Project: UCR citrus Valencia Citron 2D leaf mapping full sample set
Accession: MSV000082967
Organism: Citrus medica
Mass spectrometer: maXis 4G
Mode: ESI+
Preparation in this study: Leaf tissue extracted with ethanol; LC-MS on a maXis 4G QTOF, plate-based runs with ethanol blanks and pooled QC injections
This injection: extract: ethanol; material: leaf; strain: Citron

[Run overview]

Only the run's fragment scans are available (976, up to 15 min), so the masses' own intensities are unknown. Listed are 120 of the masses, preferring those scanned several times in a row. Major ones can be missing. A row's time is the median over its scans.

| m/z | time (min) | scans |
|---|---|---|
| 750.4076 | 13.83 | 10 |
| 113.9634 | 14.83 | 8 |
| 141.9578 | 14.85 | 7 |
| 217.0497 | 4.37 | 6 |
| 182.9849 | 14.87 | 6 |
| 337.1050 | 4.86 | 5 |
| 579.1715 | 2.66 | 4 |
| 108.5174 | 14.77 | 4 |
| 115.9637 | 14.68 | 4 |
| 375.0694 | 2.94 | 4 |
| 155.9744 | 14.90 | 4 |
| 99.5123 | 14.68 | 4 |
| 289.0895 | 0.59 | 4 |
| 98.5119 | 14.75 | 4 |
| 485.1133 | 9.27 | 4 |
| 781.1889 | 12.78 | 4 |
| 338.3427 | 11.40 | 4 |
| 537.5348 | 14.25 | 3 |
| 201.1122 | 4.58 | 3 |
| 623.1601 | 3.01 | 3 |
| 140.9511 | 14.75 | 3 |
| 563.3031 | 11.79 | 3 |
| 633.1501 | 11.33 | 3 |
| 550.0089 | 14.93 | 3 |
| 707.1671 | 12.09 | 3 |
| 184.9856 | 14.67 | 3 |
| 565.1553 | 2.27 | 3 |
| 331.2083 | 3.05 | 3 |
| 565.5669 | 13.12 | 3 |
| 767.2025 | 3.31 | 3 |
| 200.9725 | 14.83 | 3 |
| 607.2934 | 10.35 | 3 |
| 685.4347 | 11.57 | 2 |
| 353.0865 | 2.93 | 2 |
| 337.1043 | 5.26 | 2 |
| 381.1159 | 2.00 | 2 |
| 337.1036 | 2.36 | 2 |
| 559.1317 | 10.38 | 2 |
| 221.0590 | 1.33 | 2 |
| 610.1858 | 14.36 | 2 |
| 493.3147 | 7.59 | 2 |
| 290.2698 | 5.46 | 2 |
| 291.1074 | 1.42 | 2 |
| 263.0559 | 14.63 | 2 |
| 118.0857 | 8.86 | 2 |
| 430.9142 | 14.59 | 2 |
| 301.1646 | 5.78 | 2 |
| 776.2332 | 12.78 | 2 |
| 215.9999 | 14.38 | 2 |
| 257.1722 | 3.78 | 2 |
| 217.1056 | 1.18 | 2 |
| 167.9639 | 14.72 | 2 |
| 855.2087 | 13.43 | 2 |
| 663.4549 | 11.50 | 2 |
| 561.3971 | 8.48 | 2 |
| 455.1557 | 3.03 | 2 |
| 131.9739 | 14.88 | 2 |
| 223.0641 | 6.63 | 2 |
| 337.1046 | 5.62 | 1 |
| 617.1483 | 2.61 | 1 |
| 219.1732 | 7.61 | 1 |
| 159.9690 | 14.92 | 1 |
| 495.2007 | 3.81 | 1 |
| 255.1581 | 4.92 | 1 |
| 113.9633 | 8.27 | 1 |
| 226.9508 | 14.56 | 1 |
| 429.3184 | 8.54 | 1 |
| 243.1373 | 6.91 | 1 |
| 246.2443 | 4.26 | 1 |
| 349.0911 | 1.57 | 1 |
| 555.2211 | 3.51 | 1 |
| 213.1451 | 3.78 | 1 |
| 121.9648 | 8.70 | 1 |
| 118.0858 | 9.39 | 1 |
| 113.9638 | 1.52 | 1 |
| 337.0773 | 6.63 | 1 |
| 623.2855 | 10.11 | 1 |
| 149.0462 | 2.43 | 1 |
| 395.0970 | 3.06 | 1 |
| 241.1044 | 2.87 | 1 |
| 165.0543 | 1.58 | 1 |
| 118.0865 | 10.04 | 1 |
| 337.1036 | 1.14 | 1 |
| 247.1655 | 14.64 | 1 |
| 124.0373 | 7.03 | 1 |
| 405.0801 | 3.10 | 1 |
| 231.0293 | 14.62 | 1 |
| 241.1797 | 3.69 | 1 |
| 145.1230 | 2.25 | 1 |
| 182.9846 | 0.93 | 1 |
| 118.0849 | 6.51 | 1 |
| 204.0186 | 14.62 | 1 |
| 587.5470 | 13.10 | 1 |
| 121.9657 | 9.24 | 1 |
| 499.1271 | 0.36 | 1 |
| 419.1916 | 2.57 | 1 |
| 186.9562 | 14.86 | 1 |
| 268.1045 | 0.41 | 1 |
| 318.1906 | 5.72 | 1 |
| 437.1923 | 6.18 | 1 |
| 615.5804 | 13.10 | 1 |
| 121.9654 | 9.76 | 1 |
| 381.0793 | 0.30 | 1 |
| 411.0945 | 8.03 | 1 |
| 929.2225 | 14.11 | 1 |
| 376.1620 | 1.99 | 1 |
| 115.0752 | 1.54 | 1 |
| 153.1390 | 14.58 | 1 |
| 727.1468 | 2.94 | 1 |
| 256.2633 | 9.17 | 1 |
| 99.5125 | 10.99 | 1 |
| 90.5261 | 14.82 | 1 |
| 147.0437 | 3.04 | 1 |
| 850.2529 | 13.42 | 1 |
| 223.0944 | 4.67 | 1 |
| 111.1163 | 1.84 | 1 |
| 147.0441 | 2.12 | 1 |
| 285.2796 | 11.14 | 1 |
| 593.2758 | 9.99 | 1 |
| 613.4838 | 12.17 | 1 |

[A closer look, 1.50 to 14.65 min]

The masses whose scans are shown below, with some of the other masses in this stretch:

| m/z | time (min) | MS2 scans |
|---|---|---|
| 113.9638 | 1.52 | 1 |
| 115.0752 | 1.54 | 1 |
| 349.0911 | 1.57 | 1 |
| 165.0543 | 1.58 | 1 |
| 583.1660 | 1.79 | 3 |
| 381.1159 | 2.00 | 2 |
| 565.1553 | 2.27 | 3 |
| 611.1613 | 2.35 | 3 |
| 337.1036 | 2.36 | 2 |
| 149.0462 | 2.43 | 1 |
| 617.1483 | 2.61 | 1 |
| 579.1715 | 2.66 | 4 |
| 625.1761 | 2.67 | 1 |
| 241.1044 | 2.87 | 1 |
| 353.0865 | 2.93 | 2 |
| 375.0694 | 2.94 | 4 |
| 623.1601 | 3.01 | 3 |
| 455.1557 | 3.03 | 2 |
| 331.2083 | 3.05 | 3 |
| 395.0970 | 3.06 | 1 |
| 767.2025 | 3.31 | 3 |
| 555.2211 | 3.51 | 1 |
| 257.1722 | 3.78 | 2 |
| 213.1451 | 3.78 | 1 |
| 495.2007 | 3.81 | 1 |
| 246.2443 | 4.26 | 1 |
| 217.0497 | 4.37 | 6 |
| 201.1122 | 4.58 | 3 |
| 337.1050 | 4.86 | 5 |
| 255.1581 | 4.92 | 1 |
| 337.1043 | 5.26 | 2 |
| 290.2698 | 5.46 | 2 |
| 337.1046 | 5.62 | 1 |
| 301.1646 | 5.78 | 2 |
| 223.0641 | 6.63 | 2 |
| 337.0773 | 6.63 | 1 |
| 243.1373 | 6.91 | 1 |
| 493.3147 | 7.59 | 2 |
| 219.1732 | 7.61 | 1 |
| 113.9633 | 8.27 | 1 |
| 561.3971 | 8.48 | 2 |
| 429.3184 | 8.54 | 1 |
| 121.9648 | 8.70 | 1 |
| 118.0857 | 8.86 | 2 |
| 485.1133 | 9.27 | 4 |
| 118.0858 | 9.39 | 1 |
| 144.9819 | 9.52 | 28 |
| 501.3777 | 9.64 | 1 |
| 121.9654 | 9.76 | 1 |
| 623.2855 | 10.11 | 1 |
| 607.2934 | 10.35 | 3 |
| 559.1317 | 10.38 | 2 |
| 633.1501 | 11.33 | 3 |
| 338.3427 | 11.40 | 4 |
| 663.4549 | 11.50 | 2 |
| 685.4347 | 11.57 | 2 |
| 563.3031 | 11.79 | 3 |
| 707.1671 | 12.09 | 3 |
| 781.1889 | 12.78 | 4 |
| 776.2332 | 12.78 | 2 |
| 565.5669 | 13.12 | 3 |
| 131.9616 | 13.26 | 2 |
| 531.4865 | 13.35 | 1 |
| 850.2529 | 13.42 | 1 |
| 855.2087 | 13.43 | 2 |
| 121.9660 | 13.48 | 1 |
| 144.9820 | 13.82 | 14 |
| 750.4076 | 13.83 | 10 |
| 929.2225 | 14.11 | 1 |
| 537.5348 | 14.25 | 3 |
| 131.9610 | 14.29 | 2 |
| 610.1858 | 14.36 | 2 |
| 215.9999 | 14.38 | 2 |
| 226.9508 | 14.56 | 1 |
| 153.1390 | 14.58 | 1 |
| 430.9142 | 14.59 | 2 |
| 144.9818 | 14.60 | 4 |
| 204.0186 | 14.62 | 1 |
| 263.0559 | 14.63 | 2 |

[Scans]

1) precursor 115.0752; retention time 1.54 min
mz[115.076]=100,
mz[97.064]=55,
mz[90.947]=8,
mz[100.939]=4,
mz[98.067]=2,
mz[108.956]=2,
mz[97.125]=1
C6H11O2+; most likely C6H10O2 as [M+H]+. No structure assigned. (p = 0.96).
Candidates for C6H10O2 [M+H]+, with the chance of each:
  0.31 Caprolactone, O=C1CCCCCO1
  0.04 5-Hexanolide, CC1CCCC(=O)O1
  0.04 Hexane-2,5-dione, CC(=O)CCC(C)=O
  0.03 Gamma-Caprolactone, CCC1CCC(=O)O1
  0.58 not listed
Annotated peaks:
  115.076: precursor
  97.064: C6H9O+

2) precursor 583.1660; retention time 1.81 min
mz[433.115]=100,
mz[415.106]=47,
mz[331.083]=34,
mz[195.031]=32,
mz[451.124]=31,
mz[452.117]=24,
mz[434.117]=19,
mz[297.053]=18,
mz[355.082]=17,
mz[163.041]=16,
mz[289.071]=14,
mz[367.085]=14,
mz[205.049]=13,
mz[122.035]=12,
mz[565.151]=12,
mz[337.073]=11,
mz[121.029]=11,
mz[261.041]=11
C26H31O15+; most likely C26H30O15 as [M+H]+. No structure assigned. (p = 0.95).
Annotated peaks:
  565.151: C26H29O14+
  451.124: C21H23O11+
  415.106: C14H23O14+
  367.085: C13H19O12+
  355.082: C19H15O7+
  331.083: C10H19O12+
  289.071: C15H13O6+
  205.049: C11H9O4+
  121.029: C7H5O2+

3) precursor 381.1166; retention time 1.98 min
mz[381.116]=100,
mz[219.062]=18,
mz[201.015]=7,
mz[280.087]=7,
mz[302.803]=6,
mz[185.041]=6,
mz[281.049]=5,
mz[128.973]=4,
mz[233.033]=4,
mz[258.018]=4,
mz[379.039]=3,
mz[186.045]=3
The ion is C16H22NaO9+. (p = 0.92).
Annotated peaks:
  381.116: precursor
  219.062: C10H12NaO4+
  201.015: C9H6NaO4+
  185.041: C6H10NaO5+

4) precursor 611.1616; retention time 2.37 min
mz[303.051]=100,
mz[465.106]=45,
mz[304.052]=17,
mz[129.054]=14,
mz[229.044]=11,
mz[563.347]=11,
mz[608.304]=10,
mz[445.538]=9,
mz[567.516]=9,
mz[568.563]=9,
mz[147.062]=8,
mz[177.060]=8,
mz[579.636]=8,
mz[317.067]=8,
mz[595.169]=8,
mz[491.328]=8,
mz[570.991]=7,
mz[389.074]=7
The ion is C27H31O16+. (p = 1.00). Likely class: Flavonoids.
Annotated peaks:
  317.067: C16H13O7+
  303.051: C15H11O7+
  129.054: C6H9O3+

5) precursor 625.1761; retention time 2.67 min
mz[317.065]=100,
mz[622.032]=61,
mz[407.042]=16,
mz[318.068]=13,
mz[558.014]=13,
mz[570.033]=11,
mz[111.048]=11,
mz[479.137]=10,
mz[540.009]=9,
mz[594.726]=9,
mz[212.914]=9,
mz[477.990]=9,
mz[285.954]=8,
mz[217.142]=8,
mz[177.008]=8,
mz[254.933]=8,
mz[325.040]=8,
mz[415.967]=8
The ion is C28H33O16+. (p = 0.99). Likely class: Flavonoids.
Annotated peaks:
  479.137: C19H27O14+
  407.042: C14H15O14+
  325.040: C10H13O12+
  317.065: C16H13O7+
  217.142: C11H21O4+

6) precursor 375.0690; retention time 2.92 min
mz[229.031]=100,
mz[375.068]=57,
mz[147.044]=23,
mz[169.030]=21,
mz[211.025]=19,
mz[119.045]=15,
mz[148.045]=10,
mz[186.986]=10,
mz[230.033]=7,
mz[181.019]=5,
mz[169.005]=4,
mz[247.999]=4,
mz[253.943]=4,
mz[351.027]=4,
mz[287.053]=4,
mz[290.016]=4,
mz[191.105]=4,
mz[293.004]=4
C16H16NaO9+; most likely C16H16O9 as [M+Na]+. No structure assigned. (p = 0.95).
Candidates for C16H16O9 [M+Na]+, with the chance of each:
  0.17 COC(=O)CC(C(=O)O)C(OC(=O)C=Cc1ccc(O)cc1)C(=O)O
  0.07 COC(=O)C(CC(=O)O)C(OC(=O)C=Cc1ccc(O)cc1)C(=O)O (in silico)
  0.76 not listed
Annotated peaks:
  375.068: precursor
  229.031: C7H10NaO7+
  211.025: C9H7O6+
  147.044: C9H7O2+

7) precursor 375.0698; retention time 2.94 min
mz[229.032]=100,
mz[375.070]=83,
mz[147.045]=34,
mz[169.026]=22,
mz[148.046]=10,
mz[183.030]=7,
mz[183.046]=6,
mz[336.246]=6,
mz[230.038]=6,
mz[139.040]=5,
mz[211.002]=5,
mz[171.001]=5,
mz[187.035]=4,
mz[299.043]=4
C16H16NaO9+; most likely C16H16O9 as [M+Na]+. No structure assigned. (p = 0.97).
Candidates for C16H16O9 [M+Na]+, with the chance of each:
  0.10 COC(=O)C(CC(=O)O)C(OC(=O)C=Cc1ccc(O)cc1)C(=O)O (in silico)
  0.09 COC(=O)CC(C(=O)O)C(OC(=O)C=Cc1ccc(O)cc1)C(=O)O
  0.81 not listed
Annotated peaks:
  375.070: precursor
  187.035: C9H8NaO3+
  169.026: C9H6NaO2+
  147.045: C9H7O2+

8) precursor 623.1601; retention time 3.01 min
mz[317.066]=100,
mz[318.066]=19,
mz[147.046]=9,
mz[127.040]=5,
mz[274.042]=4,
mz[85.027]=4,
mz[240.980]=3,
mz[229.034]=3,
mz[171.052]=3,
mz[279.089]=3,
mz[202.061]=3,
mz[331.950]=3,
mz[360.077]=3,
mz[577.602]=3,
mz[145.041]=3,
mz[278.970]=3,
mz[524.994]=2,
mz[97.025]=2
The ion is C28H31O16+. (p = 0.98).
Annotated peaks:
  317.066: C16H13O7+
  127.040: C6H7O3+

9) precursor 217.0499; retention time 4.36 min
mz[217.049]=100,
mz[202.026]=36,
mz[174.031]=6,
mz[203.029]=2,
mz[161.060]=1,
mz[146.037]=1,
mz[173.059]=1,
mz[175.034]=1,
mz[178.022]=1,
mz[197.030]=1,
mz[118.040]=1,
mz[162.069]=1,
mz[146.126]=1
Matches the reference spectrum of Bergapten. Formula C12H8O4, ion [M+H]+, structure COc1c2ccoc2cc2oc(=O)ccc12. Compound class: Coumarins and derivatives.
Annotated peaks:
  217.049: precursor
  173.059: C11H9O2+
  161.060: C10H9O2+

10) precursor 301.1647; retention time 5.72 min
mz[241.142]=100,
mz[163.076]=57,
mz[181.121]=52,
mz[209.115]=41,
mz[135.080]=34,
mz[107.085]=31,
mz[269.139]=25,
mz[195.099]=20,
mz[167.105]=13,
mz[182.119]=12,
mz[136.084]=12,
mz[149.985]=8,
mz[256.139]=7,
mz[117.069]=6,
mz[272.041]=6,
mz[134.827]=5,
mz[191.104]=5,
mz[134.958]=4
C15H25O6+; most likely C15H24O6 as [M+H]+. No structure assigned. (p = 0.95).
Annotated peaks:
  269.139: C14H21O5+
  241.142: C13H21O4+
  209.115: C12H17O3+
  181.121: C11H17O2+
  167.105: C10H15O2+
  163.076: C10H11O2+
  135.080: C9H11O+
  117.069: C9H9+
  107.085: C8H11+

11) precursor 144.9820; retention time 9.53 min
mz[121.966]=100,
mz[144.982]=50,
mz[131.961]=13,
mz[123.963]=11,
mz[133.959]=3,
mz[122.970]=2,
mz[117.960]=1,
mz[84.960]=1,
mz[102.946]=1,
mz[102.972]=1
Likely inorganic or metal-containing ion. (p = 0.80)

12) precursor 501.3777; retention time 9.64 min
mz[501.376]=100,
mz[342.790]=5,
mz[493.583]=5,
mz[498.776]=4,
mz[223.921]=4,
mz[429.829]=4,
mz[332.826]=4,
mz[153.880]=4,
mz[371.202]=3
Tentative composition C26H54NaO7+. Another ion of the same compound would help confirm this.

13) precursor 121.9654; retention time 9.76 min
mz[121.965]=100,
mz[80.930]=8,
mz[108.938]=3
Likely inorganic or metal-containing ion. This scan alone may not settle the call. (p = 0.76)

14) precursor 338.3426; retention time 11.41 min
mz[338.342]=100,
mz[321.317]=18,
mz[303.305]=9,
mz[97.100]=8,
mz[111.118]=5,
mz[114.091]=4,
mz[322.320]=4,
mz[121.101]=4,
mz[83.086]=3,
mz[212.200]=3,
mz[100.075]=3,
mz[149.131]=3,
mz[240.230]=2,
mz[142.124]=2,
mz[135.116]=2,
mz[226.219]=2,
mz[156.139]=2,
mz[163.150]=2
C22H44NO+; most likely C22H43NO as [M+H]+. No structure assigned. (p = 0.97). Likely class: Fatty Acyls.
Annotated peaks:
  338.342: precursor
  321.317: C22H41O+
  303.305: C22H39+
  240.230: C15H30NO+
  212.200: C13H26NO+
  156.139: C9H18NO+
  149.131: C11H17+
  135.116: C10H15+
  121.101: C9H13+
  114.091: C6H12NO+
  100.075: C5H10NO+
  97.100: C7H13+
  83.086: C6H11+

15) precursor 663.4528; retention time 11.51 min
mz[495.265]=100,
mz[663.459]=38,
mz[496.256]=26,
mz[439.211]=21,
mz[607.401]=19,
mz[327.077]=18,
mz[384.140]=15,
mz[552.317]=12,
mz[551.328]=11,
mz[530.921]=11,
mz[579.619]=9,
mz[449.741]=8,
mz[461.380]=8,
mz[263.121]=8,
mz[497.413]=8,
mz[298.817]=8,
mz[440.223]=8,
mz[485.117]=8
C42H64O4P+; most likely C42H63O4P as [M+H]+. No structure assigned. (p = 0.92).
Candidates for C42H63O4P [M+H]+, with the chance of each:
  0.34 Tris(2,4-di-tert-butylphenyl)phosphate, CC(C)(C)c1ccc(OP(=O)(Oc2ccc(C(C)(C)C)cc2C(C)(C)C)Oc2ccc(C(C)(C)C)cc2C(C)(C)C)c(C(C)(C)C)c1
  0.03 tris(2,6-ditert-butylphenyl) phosphate, CC(C)(C)c1cccc(C(C)(C)C)c1OP(=O)(Oc1c(C(C)(C)C)cccc1C(C)(C)C)Oc1c(C(C)(C)C)cccc1C(C)(C)C
  0.63 not listed
Annotated peaks:
  663.459: precursor
  551.328: C34H48O4P+
  495.265: C30H40O4P+
  461.380: C33H49O+
  327.077: C18H16O4P+

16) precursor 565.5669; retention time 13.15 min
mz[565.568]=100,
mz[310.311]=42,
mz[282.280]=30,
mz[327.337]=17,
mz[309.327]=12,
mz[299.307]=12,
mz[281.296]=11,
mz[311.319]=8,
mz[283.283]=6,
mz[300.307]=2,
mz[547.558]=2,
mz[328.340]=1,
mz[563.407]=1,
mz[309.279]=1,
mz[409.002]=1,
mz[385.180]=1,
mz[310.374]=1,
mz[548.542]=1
[M+H]+ of C36H72N2O2; probably N-[2-(hexadecanoylamino)ethyl]octadecanamide, CCCCCCCCCCCCCCCCCC(=O)NCCNC(=O)CCCCCCCCCCCCCCC or a near isomer. (p = 0.73).
Annotated peaks:
  565.568: precursor
  327.337: C20H43N2O+
  310.311: C20H40NO+
  309.327: C20H41N2+
  299.307: C18H39N2O+
  282.280: C18H36NO+
  281.296: C18H37N2+

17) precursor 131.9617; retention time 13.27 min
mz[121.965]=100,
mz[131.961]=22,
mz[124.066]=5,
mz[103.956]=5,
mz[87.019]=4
Likely inorganic or metal-containing ion. This scan alone may not settle the call. (p = 0.71)

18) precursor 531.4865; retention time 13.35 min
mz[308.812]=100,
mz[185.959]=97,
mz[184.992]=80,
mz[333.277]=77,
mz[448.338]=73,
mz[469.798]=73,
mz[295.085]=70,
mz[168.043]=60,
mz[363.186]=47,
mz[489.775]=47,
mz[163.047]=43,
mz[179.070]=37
The ion is C32H64N2NaO2+. Another ion of the same compound would help confirm this.

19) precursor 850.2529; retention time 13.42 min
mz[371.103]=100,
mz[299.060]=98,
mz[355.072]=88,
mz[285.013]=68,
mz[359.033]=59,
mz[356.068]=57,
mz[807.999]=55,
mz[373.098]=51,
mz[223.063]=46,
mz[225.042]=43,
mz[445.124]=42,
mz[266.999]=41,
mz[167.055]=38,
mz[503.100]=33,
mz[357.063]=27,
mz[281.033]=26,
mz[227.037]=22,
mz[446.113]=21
Likely siloxane background ion. This scan alone may not settle the call. (p = 0.93)

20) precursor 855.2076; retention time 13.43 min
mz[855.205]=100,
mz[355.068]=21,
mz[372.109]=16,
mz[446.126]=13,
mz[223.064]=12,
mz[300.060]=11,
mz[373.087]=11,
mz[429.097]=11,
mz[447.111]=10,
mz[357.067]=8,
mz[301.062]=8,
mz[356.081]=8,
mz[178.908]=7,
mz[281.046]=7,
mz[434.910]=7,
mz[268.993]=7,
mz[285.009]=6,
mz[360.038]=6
Tentative composition C42H40NaO18+. This scan alone may not settle the call. (p = 0.76).
Annotated peaks:
  855.205: precursor
  285.009: C7H9O12+

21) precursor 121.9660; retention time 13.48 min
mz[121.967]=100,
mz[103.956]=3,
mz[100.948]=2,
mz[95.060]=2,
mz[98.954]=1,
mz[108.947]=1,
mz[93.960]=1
Likely inorganic or metal-containing ion. This scan alone may not settle the call. (p = 0.56)

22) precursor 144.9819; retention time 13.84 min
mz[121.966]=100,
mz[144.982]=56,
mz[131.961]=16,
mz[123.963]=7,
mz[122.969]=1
Likely inorganic or metal-containing ion. (p = 0.80)

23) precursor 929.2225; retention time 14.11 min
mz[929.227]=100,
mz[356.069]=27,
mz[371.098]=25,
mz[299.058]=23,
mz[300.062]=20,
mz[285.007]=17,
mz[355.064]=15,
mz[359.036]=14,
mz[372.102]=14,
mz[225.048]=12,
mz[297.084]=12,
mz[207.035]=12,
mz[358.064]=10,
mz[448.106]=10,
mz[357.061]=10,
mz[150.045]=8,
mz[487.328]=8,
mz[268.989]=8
Likely siloxane background ion. This scan alone may not settle the call. (p = 0.93)

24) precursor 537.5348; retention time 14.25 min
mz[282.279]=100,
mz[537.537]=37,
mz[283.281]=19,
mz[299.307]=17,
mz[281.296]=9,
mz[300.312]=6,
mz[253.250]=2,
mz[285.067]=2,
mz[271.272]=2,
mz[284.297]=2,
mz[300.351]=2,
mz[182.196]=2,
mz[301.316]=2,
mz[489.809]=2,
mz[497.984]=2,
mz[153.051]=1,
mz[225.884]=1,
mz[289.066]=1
Tentatively N-[2-(hexadecanoylamino)ethyl]hexadecanamide, CCCCCCCCCCCCCCCC(=O)NCCNC(=O)CCCCCCCCCCCCCCC or a related isomer (C34H68N2O2, [M+H]+). (p = 0.67). Likely class: Fatty Acyls.
Annotated peaks:
  537.537: precursor
  299.307: C18H39N2O+
  282.279: C18H36NO+
  281.296: C18H37N2+

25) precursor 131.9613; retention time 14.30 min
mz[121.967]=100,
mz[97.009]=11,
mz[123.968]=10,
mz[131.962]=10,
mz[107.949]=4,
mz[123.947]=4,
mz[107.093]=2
Likely inorganic or metal-containing ion. This scan alone may not settle the call. (p = 0.77)

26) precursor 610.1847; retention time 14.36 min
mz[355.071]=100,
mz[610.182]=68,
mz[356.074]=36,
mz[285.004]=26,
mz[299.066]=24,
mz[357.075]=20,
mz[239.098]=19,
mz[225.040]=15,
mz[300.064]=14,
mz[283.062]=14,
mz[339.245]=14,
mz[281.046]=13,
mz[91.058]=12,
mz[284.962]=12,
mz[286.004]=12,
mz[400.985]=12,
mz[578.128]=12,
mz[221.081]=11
Likely siloxane background ion. This scan alone may not settle the call. (p = 0.93)

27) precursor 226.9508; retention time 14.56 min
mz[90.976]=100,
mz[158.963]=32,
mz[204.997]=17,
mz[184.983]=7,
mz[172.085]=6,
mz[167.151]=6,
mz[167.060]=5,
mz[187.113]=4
Likely salt cluster ion. (p = 0.80)

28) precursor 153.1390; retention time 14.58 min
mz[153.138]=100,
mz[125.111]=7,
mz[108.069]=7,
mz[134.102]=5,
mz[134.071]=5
Tentative composition C9H17N2+.

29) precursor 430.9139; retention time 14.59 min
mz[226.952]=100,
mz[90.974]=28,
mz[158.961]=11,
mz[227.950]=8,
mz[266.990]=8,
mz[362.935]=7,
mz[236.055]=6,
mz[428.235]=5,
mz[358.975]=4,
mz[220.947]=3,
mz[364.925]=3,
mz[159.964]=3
Likely salt cluster ion. (p = 0.80)

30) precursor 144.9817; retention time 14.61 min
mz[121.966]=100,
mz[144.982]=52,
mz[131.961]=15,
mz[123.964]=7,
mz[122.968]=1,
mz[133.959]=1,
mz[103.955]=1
Likely inorganic or metal-containing ion. (p = 0.80)

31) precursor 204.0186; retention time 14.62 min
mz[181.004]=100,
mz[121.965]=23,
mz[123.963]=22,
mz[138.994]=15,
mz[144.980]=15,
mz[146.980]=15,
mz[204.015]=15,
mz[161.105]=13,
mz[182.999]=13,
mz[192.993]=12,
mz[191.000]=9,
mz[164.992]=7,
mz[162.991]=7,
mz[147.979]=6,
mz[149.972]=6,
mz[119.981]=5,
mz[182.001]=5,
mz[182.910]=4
Probably not a sample metabolite as such: iron adduct ion, FeC5H12N2O3+. This scan alone may not settle the call. (p = 0.81)

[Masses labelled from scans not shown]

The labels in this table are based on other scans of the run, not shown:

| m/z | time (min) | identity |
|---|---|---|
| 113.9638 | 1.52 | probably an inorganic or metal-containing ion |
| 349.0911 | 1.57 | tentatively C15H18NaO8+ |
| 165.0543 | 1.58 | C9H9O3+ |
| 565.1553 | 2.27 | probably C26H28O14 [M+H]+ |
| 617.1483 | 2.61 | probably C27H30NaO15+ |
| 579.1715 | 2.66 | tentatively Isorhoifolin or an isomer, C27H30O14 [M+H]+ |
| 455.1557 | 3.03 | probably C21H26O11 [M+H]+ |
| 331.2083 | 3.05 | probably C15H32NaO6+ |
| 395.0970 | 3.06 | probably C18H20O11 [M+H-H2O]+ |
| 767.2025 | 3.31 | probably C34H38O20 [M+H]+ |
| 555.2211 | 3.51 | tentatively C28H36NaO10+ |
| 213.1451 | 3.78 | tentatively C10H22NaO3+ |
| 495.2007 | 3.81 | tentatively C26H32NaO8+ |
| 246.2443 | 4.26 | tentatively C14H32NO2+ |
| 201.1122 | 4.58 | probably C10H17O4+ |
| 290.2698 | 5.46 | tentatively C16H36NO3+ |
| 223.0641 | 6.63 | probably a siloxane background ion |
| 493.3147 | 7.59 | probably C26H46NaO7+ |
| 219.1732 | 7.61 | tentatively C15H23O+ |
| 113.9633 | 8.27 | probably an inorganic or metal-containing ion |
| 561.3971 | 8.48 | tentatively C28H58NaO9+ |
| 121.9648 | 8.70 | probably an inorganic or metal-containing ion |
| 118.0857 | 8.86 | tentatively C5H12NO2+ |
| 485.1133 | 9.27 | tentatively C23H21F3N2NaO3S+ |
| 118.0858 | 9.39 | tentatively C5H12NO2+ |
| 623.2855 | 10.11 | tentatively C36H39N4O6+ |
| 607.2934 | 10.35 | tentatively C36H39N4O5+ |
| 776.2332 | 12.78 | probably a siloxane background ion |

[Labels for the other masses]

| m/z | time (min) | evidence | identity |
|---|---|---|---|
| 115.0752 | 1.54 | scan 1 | probably C6H10O2 [M+H]+ |
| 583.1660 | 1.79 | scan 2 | probably C26H30O15 [M+H]+ |
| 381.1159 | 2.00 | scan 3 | C16H22NaO9+ |
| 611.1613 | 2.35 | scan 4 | C27H31O16+ |
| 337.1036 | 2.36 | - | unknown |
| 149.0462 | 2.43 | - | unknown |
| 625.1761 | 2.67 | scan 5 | C28H33O16+ |
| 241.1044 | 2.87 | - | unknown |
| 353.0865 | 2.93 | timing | probably [M+H]+ of the molecule that gives 375.0694 (C16H16O9) |
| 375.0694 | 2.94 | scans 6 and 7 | probably C16H16O9 [M+Na]+ |
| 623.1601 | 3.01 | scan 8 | C28H31O16+ |
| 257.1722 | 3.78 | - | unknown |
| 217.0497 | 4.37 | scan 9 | putatively Bergapten, C12H8O4 [M+H]+ |
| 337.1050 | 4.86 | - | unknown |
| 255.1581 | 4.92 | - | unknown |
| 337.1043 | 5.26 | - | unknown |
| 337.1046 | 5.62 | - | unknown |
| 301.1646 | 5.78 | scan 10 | probably C15H24O6 [M+H]+ |
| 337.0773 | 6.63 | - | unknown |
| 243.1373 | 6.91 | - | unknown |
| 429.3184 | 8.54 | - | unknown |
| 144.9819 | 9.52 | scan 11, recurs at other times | probably an inorganic or metal-containing ion (perhaps background, or a peak's tail) |
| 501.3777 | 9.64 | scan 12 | tentatively C26H54NaO7+ |
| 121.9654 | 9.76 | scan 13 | probably an inorganic or metal-containing ion |
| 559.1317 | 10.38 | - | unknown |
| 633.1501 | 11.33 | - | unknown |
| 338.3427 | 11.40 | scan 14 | probably C22H43NO [M+H]+ |
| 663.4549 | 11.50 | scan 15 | probably C42H63O4P [M+H]+ |
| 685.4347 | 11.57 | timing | probably [M+Na]+ of the molecule that gives 663.4549 (C42H63O4P) |
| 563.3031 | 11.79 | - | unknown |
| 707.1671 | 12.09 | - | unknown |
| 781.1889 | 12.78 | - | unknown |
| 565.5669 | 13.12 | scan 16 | likely N-[2-(hexadecanoylamino)ethyl]octadecanamide or an isomer, C36H72N2O2 [M+H]+, usually a lab contaminant |
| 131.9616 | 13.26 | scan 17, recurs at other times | probably an inorganic or metal-containing ion (perhaps background, or a peak's tail) |
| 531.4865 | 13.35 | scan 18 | probably C32H64N2NaO2+ |
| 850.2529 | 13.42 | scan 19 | probably a siloxane background ion |
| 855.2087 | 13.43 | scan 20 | tentatively C42H40NaO18+ |
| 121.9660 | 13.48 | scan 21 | probably an inorganic or metal-containing ion |
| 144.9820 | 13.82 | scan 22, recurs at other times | probably an inorganic or metal-containing ion (perhaps background, or a peak's tail) |
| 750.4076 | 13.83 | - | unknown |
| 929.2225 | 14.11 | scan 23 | probably a siloxane background ion |
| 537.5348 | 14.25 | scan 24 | tentatively N-[2-(hexadecanoylamino)ethyl]hexadecanamide or an isomer, C34H68N2O2 [M+H]+, usually a lab contaminant |
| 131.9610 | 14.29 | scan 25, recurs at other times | probably an inorganic or metal-containing ion (perhaps background, or a peak's tail) |
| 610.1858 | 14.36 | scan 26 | probably a siloxane background ion |
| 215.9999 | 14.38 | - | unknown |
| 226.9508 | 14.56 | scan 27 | probably a salt cluster ion |
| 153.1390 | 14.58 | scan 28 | tentatively C9H17N2+ |
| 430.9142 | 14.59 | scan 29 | probably a salt cluster ion |
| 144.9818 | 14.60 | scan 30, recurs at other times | probably an inorganic or metal-containing ion (perhaps background, or a peak's tail) |
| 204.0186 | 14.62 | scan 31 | probably an iron adduct ion |
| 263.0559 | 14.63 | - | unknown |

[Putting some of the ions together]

- At 2.94 min, 2 masses probably come from one molecule, C16H16O9: 375.0694 [M+Na]+ and 353.0865 [M+H]+.
- At 11.50 min, 2 masses probably come from one molecule, C42H63O4P: 663.4549 [M+H]+ and 685.4347 [M+Na]+.